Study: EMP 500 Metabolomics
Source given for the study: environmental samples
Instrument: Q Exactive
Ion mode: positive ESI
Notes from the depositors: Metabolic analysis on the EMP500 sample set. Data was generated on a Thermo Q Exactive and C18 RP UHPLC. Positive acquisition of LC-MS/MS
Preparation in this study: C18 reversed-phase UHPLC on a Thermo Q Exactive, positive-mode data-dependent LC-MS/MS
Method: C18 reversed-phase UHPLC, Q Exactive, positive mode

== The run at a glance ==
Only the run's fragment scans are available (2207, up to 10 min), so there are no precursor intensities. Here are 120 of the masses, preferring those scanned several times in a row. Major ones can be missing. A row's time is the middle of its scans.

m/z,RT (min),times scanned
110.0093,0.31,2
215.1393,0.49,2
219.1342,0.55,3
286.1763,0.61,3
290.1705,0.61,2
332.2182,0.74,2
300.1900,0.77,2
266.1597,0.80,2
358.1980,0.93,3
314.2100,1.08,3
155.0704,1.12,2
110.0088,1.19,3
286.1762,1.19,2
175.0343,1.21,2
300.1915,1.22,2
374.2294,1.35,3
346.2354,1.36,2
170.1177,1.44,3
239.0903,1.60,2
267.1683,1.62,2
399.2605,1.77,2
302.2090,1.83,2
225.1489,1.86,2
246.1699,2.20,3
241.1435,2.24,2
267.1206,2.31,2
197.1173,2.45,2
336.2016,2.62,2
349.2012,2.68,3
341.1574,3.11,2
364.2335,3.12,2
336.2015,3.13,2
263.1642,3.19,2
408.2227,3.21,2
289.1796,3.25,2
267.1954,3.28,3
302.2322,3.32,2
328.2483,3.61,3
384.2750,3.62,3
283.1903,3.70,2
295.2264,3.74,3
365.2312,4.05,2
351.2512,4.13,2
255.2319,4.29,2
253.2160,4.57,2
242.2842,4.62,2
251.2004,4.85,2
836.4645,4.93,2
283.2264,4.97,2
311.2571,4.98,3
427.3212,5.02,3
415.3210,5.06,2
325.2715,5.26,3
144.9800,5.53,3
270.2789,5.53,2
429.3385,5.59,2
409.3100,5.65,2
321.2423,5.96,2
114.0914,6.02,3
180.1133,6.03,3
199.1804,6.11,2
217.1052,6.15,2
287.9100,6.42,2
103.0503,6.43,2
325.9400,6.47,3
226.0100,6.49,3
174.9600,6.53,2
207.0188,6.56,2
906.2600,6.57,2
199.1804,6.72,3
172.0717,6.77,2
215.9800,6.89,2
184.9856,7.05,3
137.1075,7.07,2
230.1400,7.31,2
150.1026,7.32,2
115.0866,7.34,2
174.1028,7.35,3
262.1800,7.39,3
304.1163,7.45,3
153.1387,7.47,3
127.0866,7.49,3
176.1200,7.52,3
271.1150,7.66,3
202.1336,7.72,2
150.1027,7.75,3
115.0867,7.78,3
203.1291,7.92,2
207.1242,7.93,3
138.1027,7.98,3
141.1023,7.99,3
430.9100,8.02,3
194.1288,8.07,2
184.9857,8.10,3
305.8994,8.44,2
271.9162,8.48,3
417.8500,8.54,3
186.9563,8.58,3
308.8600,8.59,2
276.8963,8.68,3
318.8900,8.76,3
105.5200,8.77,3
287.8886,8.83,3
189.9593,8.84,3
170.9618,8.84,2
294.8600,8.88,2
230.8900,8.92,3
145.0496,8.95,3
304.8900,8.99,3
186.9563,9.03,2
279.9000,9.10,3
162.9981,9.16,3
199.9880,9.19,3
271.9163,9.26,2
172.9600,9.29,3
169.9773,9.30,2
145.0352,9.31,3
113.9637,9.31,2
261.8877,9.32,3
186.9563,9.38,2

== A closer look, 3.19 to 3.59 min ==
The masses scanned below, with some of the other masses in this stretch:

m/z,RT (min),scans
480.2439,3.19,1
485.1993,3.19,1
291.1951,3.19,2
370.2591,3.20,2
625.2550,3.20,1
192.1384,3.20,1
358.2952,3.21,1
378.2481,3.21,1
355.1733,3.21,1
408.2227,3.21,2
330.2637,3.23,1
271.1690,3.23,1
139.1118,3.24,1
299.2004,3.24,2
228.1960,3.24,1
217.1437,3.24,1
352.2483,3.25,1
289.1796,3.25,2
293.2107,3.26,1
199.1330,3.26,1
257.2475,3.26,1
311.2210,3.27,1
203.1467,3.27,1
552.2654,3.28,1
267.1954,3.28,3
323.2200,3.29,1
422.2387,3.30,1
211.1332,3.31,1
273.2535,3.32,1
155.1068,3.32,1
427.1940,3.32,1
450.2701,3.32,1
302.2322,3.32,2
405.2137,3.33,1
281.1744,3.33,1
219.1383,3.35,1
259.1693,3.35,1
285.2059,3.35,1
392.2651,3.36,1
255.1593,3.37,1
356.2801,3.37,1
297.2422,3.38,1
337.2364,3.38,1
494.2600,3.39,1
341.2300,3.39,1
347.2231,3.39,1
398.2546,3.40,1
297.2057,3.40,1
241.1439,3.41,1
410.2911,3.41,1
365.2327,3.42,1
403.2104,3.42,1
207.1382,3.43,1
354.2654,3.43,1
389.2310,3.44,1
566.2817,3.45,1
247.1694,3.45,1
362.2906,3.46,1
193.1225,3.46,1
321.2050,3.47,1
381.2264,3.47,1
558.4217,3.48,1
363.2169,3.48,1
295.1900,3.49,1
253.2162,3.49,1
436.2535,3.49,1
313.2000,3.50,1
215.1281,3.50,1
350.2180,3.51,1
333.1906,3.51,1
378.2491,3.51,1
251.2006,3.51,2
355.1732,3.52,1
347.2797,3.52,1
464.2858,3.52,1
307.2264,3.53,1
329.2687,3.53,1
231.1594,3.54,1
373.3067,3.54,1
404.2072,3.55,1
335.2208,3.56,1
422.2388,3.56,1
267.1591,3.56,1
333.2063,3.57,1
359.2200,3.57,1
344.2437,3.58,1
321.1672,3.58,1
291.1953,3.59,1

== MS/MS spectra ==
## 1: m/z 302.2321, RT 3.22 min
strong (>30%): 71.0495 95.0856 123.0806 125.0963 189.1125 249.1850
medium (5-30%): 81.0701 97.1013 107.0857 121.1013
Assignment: C16H32NO4+; most likely C16H28O4 as [M+NH4]+. No structure assigned. Confidence 0.95.
Assigned peaks:
- 71.0495: C4H7O+
- 81.0701: C6H9+
- 95.0856: C7H11+
- 97.1013: C7H13+
- 107.0857: C8H11+
- 123.0806: C8H11O+
- 125.0963: C8H13O+
- 189.1125: C9H17O4+
- 249.1850: C16H25O2+

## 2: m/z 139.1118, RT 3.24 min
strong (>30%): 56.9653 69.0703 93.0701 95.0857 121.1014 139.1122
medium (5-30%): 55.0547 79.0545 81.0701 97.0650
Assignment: The ion is C9H15O+. Possibly formed in the source. Confidence 1.00.
Assigned peaks:
- 55.0547: C4H7+
- 69.0703: C5H9+
- 79.0545: C6H7+
- 81.0701: C6H9+
- 93.0701: C7H9+
- 95.0857: C7H11+
- 97.0650: C6H9O+
- 139.1122: C9H15O+ precursor

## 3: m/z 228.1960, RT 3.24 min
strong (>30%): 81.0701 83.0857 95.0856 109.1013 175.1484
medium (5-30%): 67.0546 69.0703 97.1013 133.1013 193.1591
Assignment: The ion is C13H26NO2+. Confidence 1.00. Likely class: Fatty Acyls.
Assigned peaks:
- 67.0546: C5H7+
- 69.0703: C5H9+
- 81.0701: C6H9+
- 83.0857: C6H11+
- 95.0856: C7H11+
- 97.1013: C7H13+
- 109.1013: C8H13+
- 133.1013: C10H13+
- 175.1484: C13H19+
- 193.1591: C13H21O+

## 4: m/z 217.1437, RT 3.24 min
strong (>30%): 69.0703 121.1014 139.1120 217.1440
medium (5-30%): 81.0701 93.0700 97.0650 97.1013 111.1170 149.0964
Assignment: Neutral formula C11H20O4 ([M+H]+); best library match 10-Methoxy-10-oxodecanoic acid, SMILES COC(=O)CCCCCCCCC(=O)O. In shorthand, FA 10:1;O2 methyl ester.
Assigned peaks:
- 69.0703: C5H9+
- 81.0701: C6H9+
- 93.0700: C7H9+
- 97.0650: C6H9O+
- 97.1013: C7H13+
- 111.1170: C8H15+
- 139.1120: C9H15O+
- 149.0964: C10H13O+
- 217.1440: C11H21O4+ precursor

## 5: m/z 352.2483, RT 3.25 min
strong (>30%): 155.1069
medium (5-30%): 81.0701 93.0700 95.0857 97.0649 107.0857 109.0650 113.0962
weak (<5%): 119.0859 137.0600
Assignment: The ion is C20H34NO4+. Confidence 0.93.
Assigned peaks:
- 81.0701: C6H9+
- 93.0700: C7H9+
- 95.0857: C7H11+
- 97.0649: C6H9O+
- 107.0857: C8H11+
- 109.0650: C7H9O+
- 113.0962: C7H13O+
- 119.0859: C9H11+
- 137.0600: C8H9O2+
- 155.1069: C9H15O2+

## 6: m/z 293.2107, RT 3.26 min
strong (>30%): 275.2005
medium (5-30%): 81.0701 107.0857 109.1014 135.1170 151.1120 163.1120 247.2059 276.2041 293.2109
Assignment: The ion is C18H29O3+. Confidence 0.99.
Assigned peaks:
- 81.0701: C6H9+
- 107.0857: C8H11+
- 109.1014: C8H13+
- 135.1170: C10H15+
- 151.1120: C10H15O+
- 163.1120: C11H15O+
- 247.2059: C17H27O+
- 275.2005: C18H27O2+
- 293.2109: C18H29O3+ precursor

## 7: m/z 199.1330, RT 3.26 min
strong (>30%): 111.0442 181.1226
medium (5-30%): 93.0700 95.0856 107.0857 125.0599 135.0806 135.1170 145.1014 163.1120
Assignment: The ion is C11H19O3+. Confidence 1.00.
Assigned peaks:
- 93.0700: C7H9+
- 95.0856: C7H11+
- 107.0857: C8H11+
- 111.0442: C6H7O2+
- 125.0599: C7H9O2+
- 135.0806: C9H11O+
- 135.1170: C10H15+
- 145.1014: C11H13+
- 163.1120: C11H15O+
- 181.1226: C11H17O2+

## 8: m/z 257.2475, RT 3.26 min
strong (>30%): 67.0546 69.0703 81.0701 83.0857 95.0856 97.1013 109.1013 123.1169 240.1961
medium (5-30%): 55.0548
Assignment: The ion is C16H33O2+. Confidence 1.00.
Assigned peaks:
- 55.0548: C4H7+
- 67.0546: C5H7+
- 69.0703: C5H9+
- 81.0701: C6H9+
- 83.0857: C6H11+
- 95.0856: C7H11+
- 97.1013: C7H13+
- 109.1013: C8H13+
- 123.1169: C9H15+
Possible structures for C16H32O2 [M+H]+ (probability):
- 0.09 16-hydroxyhexadecan-2-one, CC(=O)CCCCCCCCCCCCCCO
- 0.08 OCCCCCCC=CCCCCCCCCO (in silico)
- 0.83 other

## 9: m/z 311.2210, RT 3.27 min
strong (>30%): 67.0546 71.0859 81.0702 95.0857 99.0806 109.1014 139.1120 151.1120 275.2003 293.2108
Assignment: The ion is C18H31O4+. Confidence 1.00.
Assigned peaks:
- 67.0546: C5H7+
- 71.0859: C5H11+
- 81.0702: C6H9+
- 95.0857: C7H11+
- 99.0806: C6H11O+
- 109.1014: C8H13+
- 139.1120: C9H15O+
- 151.1120: C10H15O+
- 275.2003: C18H27O2+
- 293.2108: C18H29O3+

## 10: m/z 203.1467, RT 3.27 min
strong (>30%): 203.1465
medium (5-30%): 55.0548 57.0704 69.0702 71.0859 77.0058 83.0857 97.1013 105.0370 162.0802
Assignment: C11H23OS+; most likely C11H22OS as [M+H]+. No structure assigned. Confidence 0.72.
Assigned peaks:
- 55.0548: C4H7+
- 57.0704: C4H9+
- 69.0702: C5H9+
- 71.0859: C5H11+
- 77.0058: C2H5OS+
- 83.0857: C6H11+
- 97.1013: C7H13+
- 105.0370: C4H9OS+
- 203.1465: C11H23OS+ precursor

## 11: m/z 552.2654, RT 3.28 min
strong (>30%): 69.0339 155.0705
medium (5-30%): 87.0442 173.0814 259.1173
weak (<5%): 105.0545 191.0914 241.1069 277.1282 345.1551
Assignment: Likely CC(O)CC(=O)OC(C)CC(=O)OC(C)CC(=O)OC(C)CC(=O)OC(C)CC(=O)OC(C)CC(=O)O (C24H38O13, [M+NH4]+). Confidence 0.78.
Assigned peaks:
- 69.0339: C4H5O+
- 87.0442: C4H7O2+
- 155.0705: C8H11O3+
- 173.0814: C8H13O4+
- 241.1069: C12H17O5+
- 259.1173: C12H19O6+
Possible structures for C24H38O13 [M+NH4]+ (probability):
- 0.78 CC(O)CC(=O)OC(C)CC(=O)OC(C)CC(=O)OC(C)CC(=O)OC(C)CC(=O)OC(C)CC(=O)O
- 0.22 other

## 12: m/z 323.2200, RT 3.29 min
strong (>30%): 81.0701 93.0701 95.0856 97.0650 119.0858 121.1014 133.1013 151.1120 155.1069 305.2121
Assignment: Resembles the [M+H-H2O]+ spectrum of FA 18:3;O2 (m/z 293.2111); the precursor differs by +CH2O. That gives C19H31O4+. Treat the relationship as a lead only.
Assigned peaks:
- 81.0701: C6H9+
- 93.0701: C7H9+
- 95.0856: C7H11+
- 97.0650: C6H9O+
- 119.0858: C9H11+
- 133.1013: C10H13+
- 151.1120: C10H15O+
- 155.1069: C9H15O2+
- 305.2121: C19H29O3+

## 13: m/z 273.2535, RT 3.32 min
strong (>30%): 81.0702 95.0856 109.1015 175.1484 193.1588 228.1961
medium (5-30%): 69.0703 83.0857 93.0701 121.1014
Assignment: Neutral losses: C2H7N to 228.1961. Small ions: 95.0856 C7H11+, 83.0857 C6H11+, 69.0703 C5H9+. Ranked ion formulas (unconfirmed): C15H33N2O2+ 0.14.

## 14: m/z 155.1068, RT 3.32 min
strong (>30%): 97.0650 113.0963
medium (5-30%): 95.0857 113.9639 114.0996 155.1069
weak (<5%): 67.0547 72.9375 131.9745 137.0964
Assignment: The ion is C9H15O2+. Confidence 1.00.
Assigned peaks:
- 67.0547: C5H7+
- 95.0857: C7H11+
- 97.0650: C6H9O+
- 113.0963: C7H13O+
- 155.1069: C9H15O2+ precursor

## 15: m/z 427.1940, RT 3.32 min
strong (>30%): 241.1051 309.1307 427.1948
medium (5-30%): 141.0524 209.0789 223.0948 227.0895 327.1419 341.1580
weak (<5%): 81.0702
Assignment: C19H32NaO9+; most likely C19H32O9 as [M+Na]+. No structure assigned. Confidence 0.97.
Assigned peaks:
- 81.0702: C6H9+
- 141.0524: C5H10NaO3+
- 209.0789: C9H14NaO4+
- 223.0948: C10H16NaO4+
- 227.0895: C9H16NaO5+
- 241.1051: C10H18NaO5+
- 309.1307: C14H22NaO6+
- 327.1419: C14H24NaO7+
- 427.1948: C19H32NaO9+ precursor

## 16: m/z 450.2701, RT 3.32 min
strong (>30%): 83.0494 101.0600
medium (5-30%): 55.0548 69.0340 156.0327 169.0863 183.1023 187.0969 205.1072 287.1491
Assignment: C21H40NO9+; most likely C21H36O9 as [M+NH4]+. No structure assigned. Confidence 0.85.
Assigned peaks:
- 55.0548: C4H7+
- 69.0340: C4H5O+
- 83.0494: C5H7O+
- 101.0600: C5H9O2+
- 169.0863: C9H13O3+
- 183.1023: C10H15O3+
- 187.0969: C9H15O4+
- 205.1072: C9H17O5+
- 287.1491: C14H23O6+

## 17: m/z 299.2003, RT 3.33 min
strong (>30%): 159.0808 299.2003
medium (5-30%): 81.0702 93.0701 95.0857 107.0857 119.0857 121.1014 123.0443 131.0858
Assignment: The ion is C20H27O2+. Confidence 1.00.
Assigned peaks:
- 81.0702: C6H9+
- 93.0701: C7H9+
- 95.0857: C7H11+
- 107.0857: C8H11+
- 119.0857: C9H11+
- 123.0443: C7H7O2+
- 131.0858: C10H11+
- 159.0808: C11H11O+
- 299.2003: C20H27O2+ precursor

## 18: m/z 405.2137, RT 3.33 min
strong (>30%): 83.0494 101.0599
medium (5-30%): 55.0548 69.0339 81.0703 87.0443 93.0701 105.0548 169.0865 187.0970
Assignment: Elutes with scan 15, and the two masses fit one molecule, C19H32O9, as [M+Na]+ there and [M+H]+ here. So this ion is probably C19H33O9+.
Assigned peaks:
- 55.0548: C4H7+
- 69.0339: C4H5O+
- 81.0703: C6H9+
- 83.0494: C5H7O+
- 87.0443: C4H7O2+
- 93.0701: C7H9+
- 101.0599: C5H9O2+
- 105.0548: C4H9O3+
- 169.0865: C9H13O3+
- 187.0970: C9H15O4+

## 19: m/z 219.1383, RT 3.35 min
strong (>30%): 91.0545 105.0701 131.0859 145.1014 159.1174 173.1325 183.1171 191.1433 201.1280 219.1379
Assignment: The ion is C14H19O2+. Confidence 1.00.
Assigned peaks:
- 91.0545: C7H7+
- 105.0701: C8H9+
- 131.0859: C10H11+
- 145.1014: C11H13+
- 159.1174: C12H15+
- 173.1325: C13H17+
- 183.1171: C14H15+
- 191.1433: C13H19O+
- 201.1280: C14H17O+
- 219.1379: C14H19O2+ precursor

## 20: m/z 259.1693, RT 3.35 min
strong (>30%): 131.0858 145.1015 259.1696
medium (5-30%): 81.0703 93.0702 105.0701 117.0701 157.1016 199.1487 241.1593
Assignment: The ion is C17H23O2+. Confidence 1.00.
Assigned peaks:
- 81.0703: C6H9+
- 93.0702: C7H9+
- 105.0701: C8H9+
- 117.0701: C9H9+
- 131.0858: C10H11+
- 145.1015: C11H13+
- 157.1016: C12H13+
- 199.1487: C15H19+
- 241.1593: C17H21O+
- 259.1696: C17H23O2+ precursor

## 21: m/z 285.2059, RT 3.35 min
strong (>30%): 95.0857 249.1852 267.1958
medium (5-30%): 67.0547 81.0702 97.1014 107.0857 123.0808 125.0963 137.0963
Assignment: Appears at about the same time as scan 1, and the two masses fit one molecule, C16H28O4, as [M+NH4]+ there and [M+H]+ here. That would make the ion C16H29O4+.
Assigned peaks:
- 67.0547: C5H7+
- 81.0702: C6H9+
- 95.0857: C7H11+
- 97.1014: C7H13+
- 107.0857: C8H11+
- 123.0808: C8H11O+
- 125.0963: C8H13O+
- 137.0963: C9H13O+
- 249.1852: C16H25O2+
- 267.1958: C16H27O3+

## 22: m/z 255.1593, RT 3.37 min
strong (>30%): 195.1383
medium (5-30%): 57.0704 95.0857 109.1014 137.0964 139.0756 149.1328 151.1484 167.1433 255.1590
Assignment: C14H23O4+; most likely C14H22O4 as [M+H]+. No structure assigned. Confidence 0.91.
Assigned peaks:
- 57.0704: C4H9+
- 95.0857: C7H11+
- 109.1014: C8H13+
- 137.0964: C9H13O+
- 139.0756: C8H11O2+
- 149.1328: C11H17+
- 151.1484: C11H19+
- 167.1433: C11H19O+
- 195.1383: C12H19O2+
- 255.1590: C14H23O4+ precursor

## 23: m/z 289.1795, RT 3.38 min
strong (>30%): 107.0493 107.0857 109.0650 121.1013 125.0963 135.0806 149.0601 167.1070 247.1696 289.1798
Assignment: The ion is C18H25O3+. Confidence 1.00.
Assigned peaks:
- 107.0493: C7H7O+
- 107.0857: C8H11+
- 109.0650: C7H9O+
- 125.0963: C8H13O+
- 135.0806: C9H11O+
- 149.0601: C9H9O2+
- 167.1070: C10H15O2+
- 247.1696: C16H23O2+
- 289.1798: C18H25O3+ precursor

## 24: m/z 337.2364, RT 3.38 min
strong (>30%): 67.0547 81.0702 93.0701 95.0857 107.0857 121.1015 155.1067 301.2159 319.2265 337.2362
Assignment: The ion is C20H33O4+. Confidence 1.00.
Assigned peaks:
- 67.0547: C5H7+
- 81.0702: C6H9+
- 93.0701: C7H9+
- 95.0857: C7H11+
- 107.0857: C8H11+
- 155.1067: C9H15O2+
- 301.2159: C20H29O2+
- 319.2265: C20H31O3+
- 337.2362: C20H33O4+ precursor

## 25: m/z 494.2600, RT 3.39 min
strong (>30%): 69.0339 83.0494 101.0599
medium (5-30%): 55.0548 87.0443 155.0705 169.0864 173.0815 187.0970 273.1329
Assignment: C22H40NO11+; most likely C22H36O11 as [M+NH4]+. No structure assigned. Confidence 0.98. Likely class: Carboxylic acids and derivatives.
Assigned peaks:
- 55.0548: C4H7+
- 69.0339: C4H5O+
- 83.0494: C5H7O+
- 87.0443: C4H7O2+
- 101.0599: C5H9O2+
- 155.0705: C8H11O3+
- 169.0864: C9H13O3+
- 173.0815: C8H13O4+
- 187.0970: C9H15O4+
- 273.1329: C13H21O6+

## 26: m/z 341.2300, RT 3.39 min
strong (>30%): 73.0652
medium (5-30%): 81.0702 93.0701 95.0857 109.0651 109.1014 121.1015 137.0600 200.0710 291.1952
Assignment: The ion is C19H33O5+. This ion alone may not settle the call. Confidence 0.94.
Assigned peaks:
- 73.0652: C4H9O+
- 81.0702: C6H9+
- 93.0701: C7H9+
- 95.0857: C7H11+
- 109.0651: C7H9O+
- 109.1014: C8H13+
- 137.0600: C8H9O2+
- 291.1952: C18H27O3+

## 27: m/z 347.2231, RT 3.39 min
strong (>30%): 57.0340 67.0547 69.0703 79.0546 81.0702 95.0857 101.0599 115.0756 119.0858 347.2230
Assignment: The ion is C21H31O4+. Confidence 1.00.
Assigned peaks:
- 57.0340: C3H5O+
- 67.0547: C5H7+
- 69.0703: C5H9+
- 79.0546: C6H7+
- 81.0702: C6H9+
- 95.0857: C7H11+
- 101.0599: C5H9O2+
- 115.0756: C6H11O2+
- 119.0858: C9H11+
- 347.2230: C21H31O4+ precursor

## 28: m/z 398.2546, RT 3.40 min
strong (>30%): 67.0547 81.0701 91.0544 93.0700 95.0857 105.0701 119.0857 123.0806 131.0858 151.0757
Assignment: C21H36NO6+; most likely C21H32O6 as [M+NH4]+. No structure assigned. Confidence 0.99.
Assigned peaks:
- 67.0547: C5H7+
- 81.0701: C6H9+
- 91.0544: C7H7+
- 93.0700: C7H9+
- 95.0857: C7H11+
- 105.0701: C8H9+
- 119.0857: C9H11+
- 123.0806: C8H11O+
- 131.0858: C10H11+
- 151.0757: C9H11O2+

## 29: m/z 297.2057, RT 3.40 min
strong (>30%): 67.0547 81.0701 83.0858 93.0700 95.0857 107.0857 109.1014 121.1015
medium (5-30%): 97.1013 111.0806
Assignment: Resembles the [M+H]+ spectrum of FA 18:3;O (m/z 295.2268); the precursor differs by +O -CH2. Likely C17H28O4, observed as [M+H]+. Treat the relationship as a lead only.
Assigned peaks:
- 67.0547: C5H7+
- 81.0701: C6H9+
- 83.0858: C6H11+
- 93.0700: C7H9+
- 95.0857: C7H11+
- 97.1013: C7H13+
- 107.0857: C8H11+
- 109.1014: C8H13+
- 111.0806: C7H11O+

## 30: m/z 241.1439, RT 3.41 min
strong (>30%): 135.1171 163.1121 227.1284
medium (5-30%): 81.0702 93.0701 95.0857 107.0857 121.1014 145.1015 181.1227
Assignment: C13H21O4+; most likely C13H20O4 as [M+H]+. No structure assigned. Confidence 0.98.
Assigned peaks:
- 81.0702: C6H9+
- 93.0701: C7H9+
- 95.0857: C7H11+
- 107.0857: C8H11+
- 135.1171: C10H15+
- 145.1015: C11H13+
- 163.1121: C11H15O+
- 181.1227: C11H17O2+
- 227.1284: C12H19O4+

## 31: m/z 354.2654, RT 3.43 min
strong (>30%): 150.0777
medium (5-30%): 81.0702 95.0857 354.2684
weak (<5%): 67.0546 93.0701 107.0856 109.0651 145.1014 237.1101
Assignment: Best ion formula, uncertain: C21H32N5+. Confidence 0.83.
Assigned peaks:
- 81.0702: C6H9+
- 93.0701: C7H9+
- 95.0857: C7H11+
- 107.0856: C8H11+
- 150.0777: C6H8N5+
- 354.2684: C21H32N5+ precursor
Possible structures for C21H32N5 [M]+ (probability):
- 0.48 CC(C)=CCCC(C)=CCCC(C)=CCn1c[n+](C)c2ncnc(N)c21
- 0.52 other

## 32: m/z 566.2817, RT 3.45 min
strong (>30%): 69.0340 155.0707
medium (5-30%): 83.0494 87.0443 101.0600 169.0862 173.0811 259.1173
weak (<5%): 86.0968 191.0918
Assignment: C25H44NO13+; most likely C25H40O13 as [M+NH4]+. No structure assigned. Confidence 0.93. Likely class: Carboxylic acids and derivatives.
Assigned peaks:
- 69.0340: C4H5O+
- 83.0494: C5H7O+
- 87.0443: C4H7O2+
- 101.0600: C5H9O2+
- 155.0707: C8H11O3+
- 169.0862: C9H13O3+
- 173.0811: C8H13O4+
- 259.1173: C12H19O6+
Possible structures for C25H40O13 [M+NH4]+ (probability):
- 0.20 COC(=O)CC(C)OC(=O)CC(C)OC(=O)CC(C)OC(=O)CC(C)OC(=O)CC(C)OC(=O)CC(C)O (in silico)
- 0.80 other

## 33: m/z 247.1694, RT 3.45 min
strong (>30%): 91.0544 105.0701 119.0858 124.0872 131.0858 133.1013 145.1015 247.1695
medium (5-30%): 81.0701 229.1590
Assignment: The ion is C16H23O2+. Confidence 1.00.
Assigned peaks:
- 81.0701: C6H9+
- 91.0544: C7H7+
- 105.0701: C8H9+
- 119.0858: C9H11+
- 131.0858: C10H11+
- 133.1013: C10H13+
- 145.1015: C11H13+
- 229.1590: C16H21O+
- 247.1695: C16H23O2+ precursor

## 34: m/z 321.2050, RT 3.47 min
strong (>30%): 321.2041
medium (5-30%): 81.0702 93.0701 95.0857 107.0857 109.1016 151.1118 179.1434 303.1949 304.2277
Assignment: Best ion formula, uncertain: C19H29O4+. Confidence 0.67.
Assigned peaks:
- 81.0702: C6H9+
- 93.0701: C7H9+
- 95.0857: C7H11+
- 107.0857: C8H11+
- 109.1016: C8H13+
- 151.1118: C10H15O+
- 179.1434: C12H19O+
- 303.1949: C19H27O3+
- 321.2041: C19H29O4+ precursor

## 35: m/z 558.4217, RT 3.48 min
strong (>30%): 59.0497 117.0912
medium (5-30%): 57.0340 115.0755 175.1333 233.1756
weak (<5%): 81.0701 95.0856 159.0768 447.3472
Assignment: Best structure, with high confidence: PPG (9), CC(O)COC(C)COC(C)COC(C)COC(C)COC(C)COC(C)COC(C)COC(C)CO (C27H56O10, [M+NH4]+). Confidence 0.96. Likely class: Organooxygen compounds.
Assigned peaks:
- 57.0340: C3H5O+
- 59.0497: C3H7O+
- 115.0755: C6H11O2+
- 117.0912: C6H13O2+
- 175.1333: C9H19O3+
- 233.1756: C12H25O4+
Possible structures for C27H56O10 [M+NH4]+ (probability):
- 0.96 PPG (9), CC(O)COC(C)COC(C)COC(C)COC(C)COC(C)COC(C)COC(C)COC(C)CO
- 0.04 other

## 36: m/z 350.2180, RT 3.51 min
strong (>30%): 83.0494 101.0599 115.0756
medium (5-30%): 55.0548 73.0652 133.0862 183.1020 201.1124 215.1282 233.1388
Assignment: C16H32NO7+; most likely C16H28O7 as [M+NH4]+. No structure assigned. Confidence 0.99.
Assigned peaks:
- 55.0548: C4H7+
- 73.0652: C4H9O+
- 83.0494: C5H7O+
- 101.0599: C5H9O2+
- 115.0756: C6H11O2+
- 133.0862: C6H13O3+
- 183.1020: C10H15O3+
- 201.1124: C10H17O4+
- 215.1282: C11H19O4+
- 233.1388: C11H21O5+

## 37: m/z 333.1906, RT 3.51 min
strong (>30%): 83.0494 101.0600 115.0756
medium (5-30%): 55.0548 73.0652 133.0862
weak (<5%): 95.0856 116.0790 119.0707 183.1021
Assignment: Appears at about the same time as scan 36, and the two masses fit one molecule, C16H28O7, as [M+NH4]+ there and [M+H]+ here. So this ion is probably C16H29O7+.
Assigned peaks:
- 55.0548: C4H7+
- 73.0652: C4H9O+
- 83.0494: C5H7O+
- 101.0600: C5H9O2+
- 115.0756: C6H11O2+
- 133.0862: C6H13O3+

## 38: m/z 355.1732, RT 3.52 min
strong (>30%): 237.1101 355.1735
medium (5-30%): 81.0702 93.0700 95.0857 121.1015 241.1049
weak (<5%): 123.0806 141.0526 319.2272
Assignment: Elutes with scan 36, and together they fit one molecule, C16H28O7, as [M+NH4]+ there and [M+Na]+ here. That would make the ion C16H28NaO7+.
Assigned peaks:
- 81.0702: C6H9+
- 93.0700: C7H9+
- 95.0857: C7H11+
- 123.0806: C8H11O+
- 141.0526: C5H10NaO3+
- 237.1101: C11H18NaO4+
- 241.1049: C10H18NaO5+
- 355.1735: C16H28NaO7+ precursor

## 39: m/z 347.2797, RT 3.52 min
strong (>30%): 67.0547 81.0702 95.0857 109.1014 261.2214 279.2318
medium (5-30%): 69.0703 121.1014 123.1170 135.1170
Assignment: C19H39O5+; most likely C19H38O5 as [M+H]+. No structure assigned. Confidence 0.99.
Assigned peaks:
- 67.0547: C5H7+
- 69.0703: C5H9+
- 81.0702: C6H9+
- 95.0857: C7H11+
- 109.1014: C8H13+
- 123.1170: C9H15+
- 135.1170: C10H15+
- 261.2214: C18H29O+
- 279.2318: C18H31O2+
Possible structures for C19H38O5 [M+H]+ (probability):
- 0.04 methyl 9,10,18-trihydroxyoctadecanoate, COC(=O)CCCCCCCC(O)C(O)CCCCCCCCO
- 0.04 9,18-dihydroxy-10-methoxyoctadecanoic acid, COC(CCCCCCCCO)C(O)CCCCCCCC(=O)O
- 0.04 10,18-dihydroxy-9-methoxyoctadecanoic acid, COC(CCCCCCCC(=O)O)C(O)CCCCCCCCO
- 0.88 other

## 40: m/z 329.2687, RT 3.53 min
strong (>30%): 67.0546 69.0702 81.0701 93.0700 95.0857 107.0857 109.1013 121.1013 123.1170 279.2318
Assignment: Comes out with scan 39, and the two masses fit one molecule, C19H38O5, as [M+H]+ there and [M+H-H2O]+ here. So this ion is probably C19H37O4+.
Assigned peaks:
- 67.0546: C5H7+
- 69.0702: C5H9+
- 81.0701: C6H9+
- 93.0700: C7H9+
- 95.0857: C7H11+
- 107.0857: C8H11+
- 109.1013: C8H13+
- 123.1170: C9H15+
- 279.2318: C18H31O2+

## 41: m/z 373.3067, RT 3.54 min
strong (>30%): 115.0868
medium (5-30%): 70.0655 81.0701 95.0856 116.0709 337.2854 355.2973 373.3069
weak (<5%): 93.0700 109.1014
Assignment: C20H41N2O4+; most likely C20H40N2O4 as [M+H]+. No structure assigned. Confidence 0.94. Likely class: Carboxylic acids and derivatives.
Assigned peaks:
- 70.0655: C4H8N+
- 81.0701: C6H9+
- 93.0700: C7H9+
- 95.0856: C7H11+
- 109.1014: C8H13+
- 115.0868: C5H11N2O+
- 116.0709: C5H10NO2+
- 337.2854: C20H37N2O2+
- 355.2973: C20H39N2O3+
- 373.3069: C20H41N2O4+ precursor

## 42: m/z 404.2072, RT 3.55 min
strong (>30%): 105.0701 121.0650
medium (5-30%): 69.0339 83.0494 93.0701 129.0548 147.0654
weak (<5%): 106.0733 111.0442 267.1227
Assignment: C22H30NO6+; most likely C22H26O6 as [M+NH4]+. No structure assigned. Confidence 0.98.
Assigned peaks:
- 69.0339: C4H5O+
- 83.0494: C5H7O+
- 93.0701: C7H9+
- 105.0701: C8H9+
- 111.0442: C6H7O2+
- 121.0650: C8H9O+
- 129.0548: C6H9O3+
- 147.0654: C6H11O4+
Possible structures for C22H26O6 [M+NH4]+ (probability):
- 0.47 Cc1ccc(C2OC3COC(c4ccc(C)cc4)OC3C(C(O)CO)O2)cc1
- 0.09 Cc1ccc(C2OCC(C(O)C(O)C3COC(c4ccc(C)cc4)O3)O2)cc1
- 0.04 Cc1ccccc1C1OC2COC(c3ccccc3C)OC2C(C(O)CO)O1
- 0.03 Cc1ccc(C2OCC(C3OC(c4ccc(C)cc4)OC3C(O)CO)O2)cc1
- 0.37 other

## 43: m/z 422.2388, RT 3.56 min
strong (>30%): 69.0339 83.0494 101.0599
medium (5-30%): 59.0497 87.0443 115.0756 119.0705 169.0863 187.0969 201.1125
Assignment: C19H36NO9+; most likely C19H32O9 as [M+NH4]+. No structure assigned. Confidence 0.97.
Assigned peaks:
- 59.0497: C3H7O+
- 69.0339: C4H5O+
- 83.0494: C5H7O+
- 87.0443: C4H7O2+
- 101.0599: C5H9O2+
- 115.0756: C6H11O2+
- 119.0705: C5H11O3+
- 169.0863: C9H13O3+
- 187.0969: C9H15O4+
- 201.1125: C10H17O4+

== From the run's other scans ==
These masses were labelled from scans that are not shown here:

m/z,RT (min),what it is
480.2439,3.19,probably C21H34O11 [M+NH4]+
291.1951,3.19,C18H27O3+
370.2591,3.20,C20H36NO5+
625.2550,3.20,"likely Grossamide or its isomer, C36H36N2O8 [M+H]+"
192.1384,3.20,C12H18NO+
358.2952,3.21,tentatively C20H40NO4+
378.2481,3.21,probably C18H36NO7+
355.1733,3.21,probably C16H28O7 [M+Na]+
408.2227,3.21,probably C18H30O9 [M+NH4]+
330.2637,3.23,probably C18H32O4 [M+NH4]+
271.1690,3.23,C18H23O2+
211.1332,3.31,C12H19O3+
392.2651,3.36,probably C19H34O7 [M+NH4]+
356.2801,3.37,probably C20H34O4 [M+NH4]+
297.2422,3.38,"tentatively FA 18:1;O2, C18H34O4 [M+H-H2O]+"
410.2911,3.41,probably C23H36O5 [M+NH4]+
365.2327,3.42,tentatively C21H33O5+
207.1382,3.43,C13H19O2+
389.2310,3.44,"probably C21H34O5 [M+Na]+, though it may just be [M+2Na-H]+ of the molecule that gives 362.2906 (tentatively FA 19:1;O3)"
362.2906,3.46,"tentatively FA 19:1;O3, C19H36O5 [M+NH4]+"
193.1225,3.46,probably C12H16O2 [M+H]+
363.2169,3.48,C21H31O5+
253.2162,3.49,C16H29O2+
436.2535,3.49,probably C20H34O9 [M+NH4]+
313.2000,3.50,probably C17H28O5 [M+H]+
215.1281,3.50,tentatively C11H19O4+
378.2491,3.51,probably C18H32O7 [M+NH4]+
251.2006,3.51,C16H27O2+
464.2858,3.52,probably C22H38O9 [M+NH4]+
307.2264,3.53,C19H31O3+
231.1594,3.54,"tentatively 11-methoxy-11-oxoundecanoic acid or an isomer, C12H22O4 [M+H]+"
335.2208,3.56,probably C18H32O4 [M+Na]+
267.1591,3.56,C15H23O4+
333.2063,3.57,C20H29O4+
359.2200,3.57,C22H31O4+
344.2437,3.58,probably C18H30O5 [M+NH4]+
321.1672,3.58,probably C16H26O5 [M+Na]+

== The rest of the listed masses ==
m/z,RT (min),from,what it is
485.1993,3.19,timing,probably [M+Na]+ of the molecule that gives 480.2439 (C21H34O11)
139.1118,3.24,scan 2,C9H15O+
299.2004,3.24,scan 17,C20H27O2+
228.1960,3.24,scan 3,C13H26NO2+
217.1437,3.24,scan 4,"putatively 10-Methoxy-10-oxodecanoic acid, C11H20O4 [M+H]+, usually a lab contaminant"
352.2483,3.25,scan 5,C20H34NO4+
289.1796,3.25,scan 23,C18H25O3+
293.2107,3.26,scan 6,C18H29O3+
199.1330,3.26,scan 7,C11H19O3+
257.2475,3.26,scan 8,C16H33O2+
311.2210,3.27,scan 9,C18H31O4+
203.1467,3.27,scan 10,probably C11H22OS [M+H]+
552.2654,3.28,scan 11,"likely CC(O)CC(=O)OC(C)CC(=O)OC(C)CC(=O)OC(C)CC(=O)OC(C)CC(=O)OC(C)CC(=O)O, C24H38O13 [M+NH4]+, usually a lab contaminant"
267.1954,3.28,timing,probably [M+H-H2O]+ of the molecule that gives 302.2322 (C16H28O4)
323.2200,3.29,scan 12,C19H31O4+
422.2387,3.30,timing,probably [M+NH4]+ of the molecule that gives 427.1940 (C19H32O9)
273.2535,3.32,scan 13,unknown
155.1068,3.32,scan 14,C9H15O2+
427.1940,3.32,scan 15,probably C19H32O9 [M+Na]+
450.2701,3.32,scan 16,probably C21H36O9 [M+NH4]+
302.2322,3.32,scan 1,probably C16H28O4 [M+NH4]+
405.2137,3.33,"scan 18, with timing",probably [M+H]+ of the molecule that gives 427.1940 (C19H32O9)
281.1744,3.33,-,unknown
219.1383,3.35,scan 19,C14H19O2+
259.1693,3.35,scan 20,C17H23O2+
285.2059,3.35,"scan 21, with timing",probably [M+H]+ of the molecule that gives 302.2322 (C16H28O4)
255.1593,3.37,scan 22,probably C14H22O4 [M+H]+
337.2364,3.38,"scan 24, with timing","C20H33O4+, though it may just be [M+Na]+ of the molecule that gives 297.2422 (tentatively FA 18:1;O2)"
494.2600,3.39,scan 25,probably C22H36O11 [M+NH4]+
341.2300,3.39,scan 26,probably C19H33O5+
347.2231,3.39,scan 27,C21H31O4+
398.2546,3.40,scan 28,probably C21H32O6 [M+NH4]+
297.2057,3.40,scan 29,probably C17H28O4 [M+H]+
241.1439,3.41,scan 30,probably C13H20O4 [M+H]+
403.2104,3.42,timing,probably [M+Na]+ of the molecule that gives 398.2546 (C21H32O6)
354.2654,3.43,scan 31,tentatively C21H32N5+
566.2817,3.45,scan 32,probably C25H40O13 [M+NH4]+
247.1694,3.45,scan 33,C16H23O2+
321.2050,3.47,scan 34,tentatively C19H29O4+
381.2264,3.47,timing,probably [M+H]+ of the molecule that gives 398.2546 (C21H32O6)
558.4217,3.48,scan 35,"PPG (9), C27H56O10 [M+NH4]+, usually a lab contaminant"
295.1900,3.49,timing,probably [M+H-H2O]+ of the molecule that gives 313.2000 (C17H28O5)
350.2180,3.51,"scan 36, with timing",probably [M+NH4]+ of the molecule that gives 333.1906 (C16H28O7)
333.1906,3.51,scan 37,probably C16H28O7 [M+H]+
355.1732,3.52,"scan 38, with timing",probably [M+Na]+ of the molecule that gives 333.1906 (C16H28O7)
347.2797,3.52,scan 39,probably C19H38O5 [M+H]+
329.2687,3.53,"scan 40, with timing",probably [M+H-H2O]+ of the molecule that gives 347.2797 (C19H38O5)
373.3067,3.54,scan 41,probably C20H40N2O4 [M+H]+
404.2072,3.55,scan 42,probably C22H26O6 [M+NH4]+
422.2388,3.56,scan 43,probably C19H32O9 [M+NH4]+
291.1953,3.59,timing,probably [M+H-2H2O]+ of the molecule that gives 344.2437 (C18H30O5)

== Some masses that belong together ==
- At 3.19 min, 2 masses probably come from one molecule, C21H34O11: 480.2439 [M+NH4]+ and 485.1993 [M+Na]+.
- At 3.32 min, 3 masses probably come from one molecule, C19H32O9: 427.1940 [M+Na]+, 405.2137 [M+H]+ and 422.2387 [M+NH4]+.
- At 3.32 min, 3 masses probably come from one molecule, C16H28O4: 302.2322 [M+NH4]+, 285.2059 [M+H]+ and 267.1954 [M+H-H2O]+.
- At 3.40 min, 3 masses probably come from one molecule, C21H32O6: 398.2546 [M+NH4]+, 381.2264 [M+H]+ and 403.2104 [M+Na]+.
- At 3.50 min, 2 masses probably come from one molecule, C17H28O5: 313.2000 [M+H]+ and 295.1900 [M+H-H2O]+.
- At 3.51 min, 3 masses probably come from one molecule, C16H28O7: 333.1906 [M+H]+, 355.1732 [M+Na]+ and 350.2180 [M+NH4]+.
- At 3.52 min, 2 masses probably come from one molecule, C19H38O5: 347.2797 [M+H]+ and 329.2687 [M+H-H2O]+.
- At 3.58 min, 2 masses probably come from one molecule, C18H30O5: 344.2437 [M+NH4]+ and 291.1953 [M+H-2H2O]+.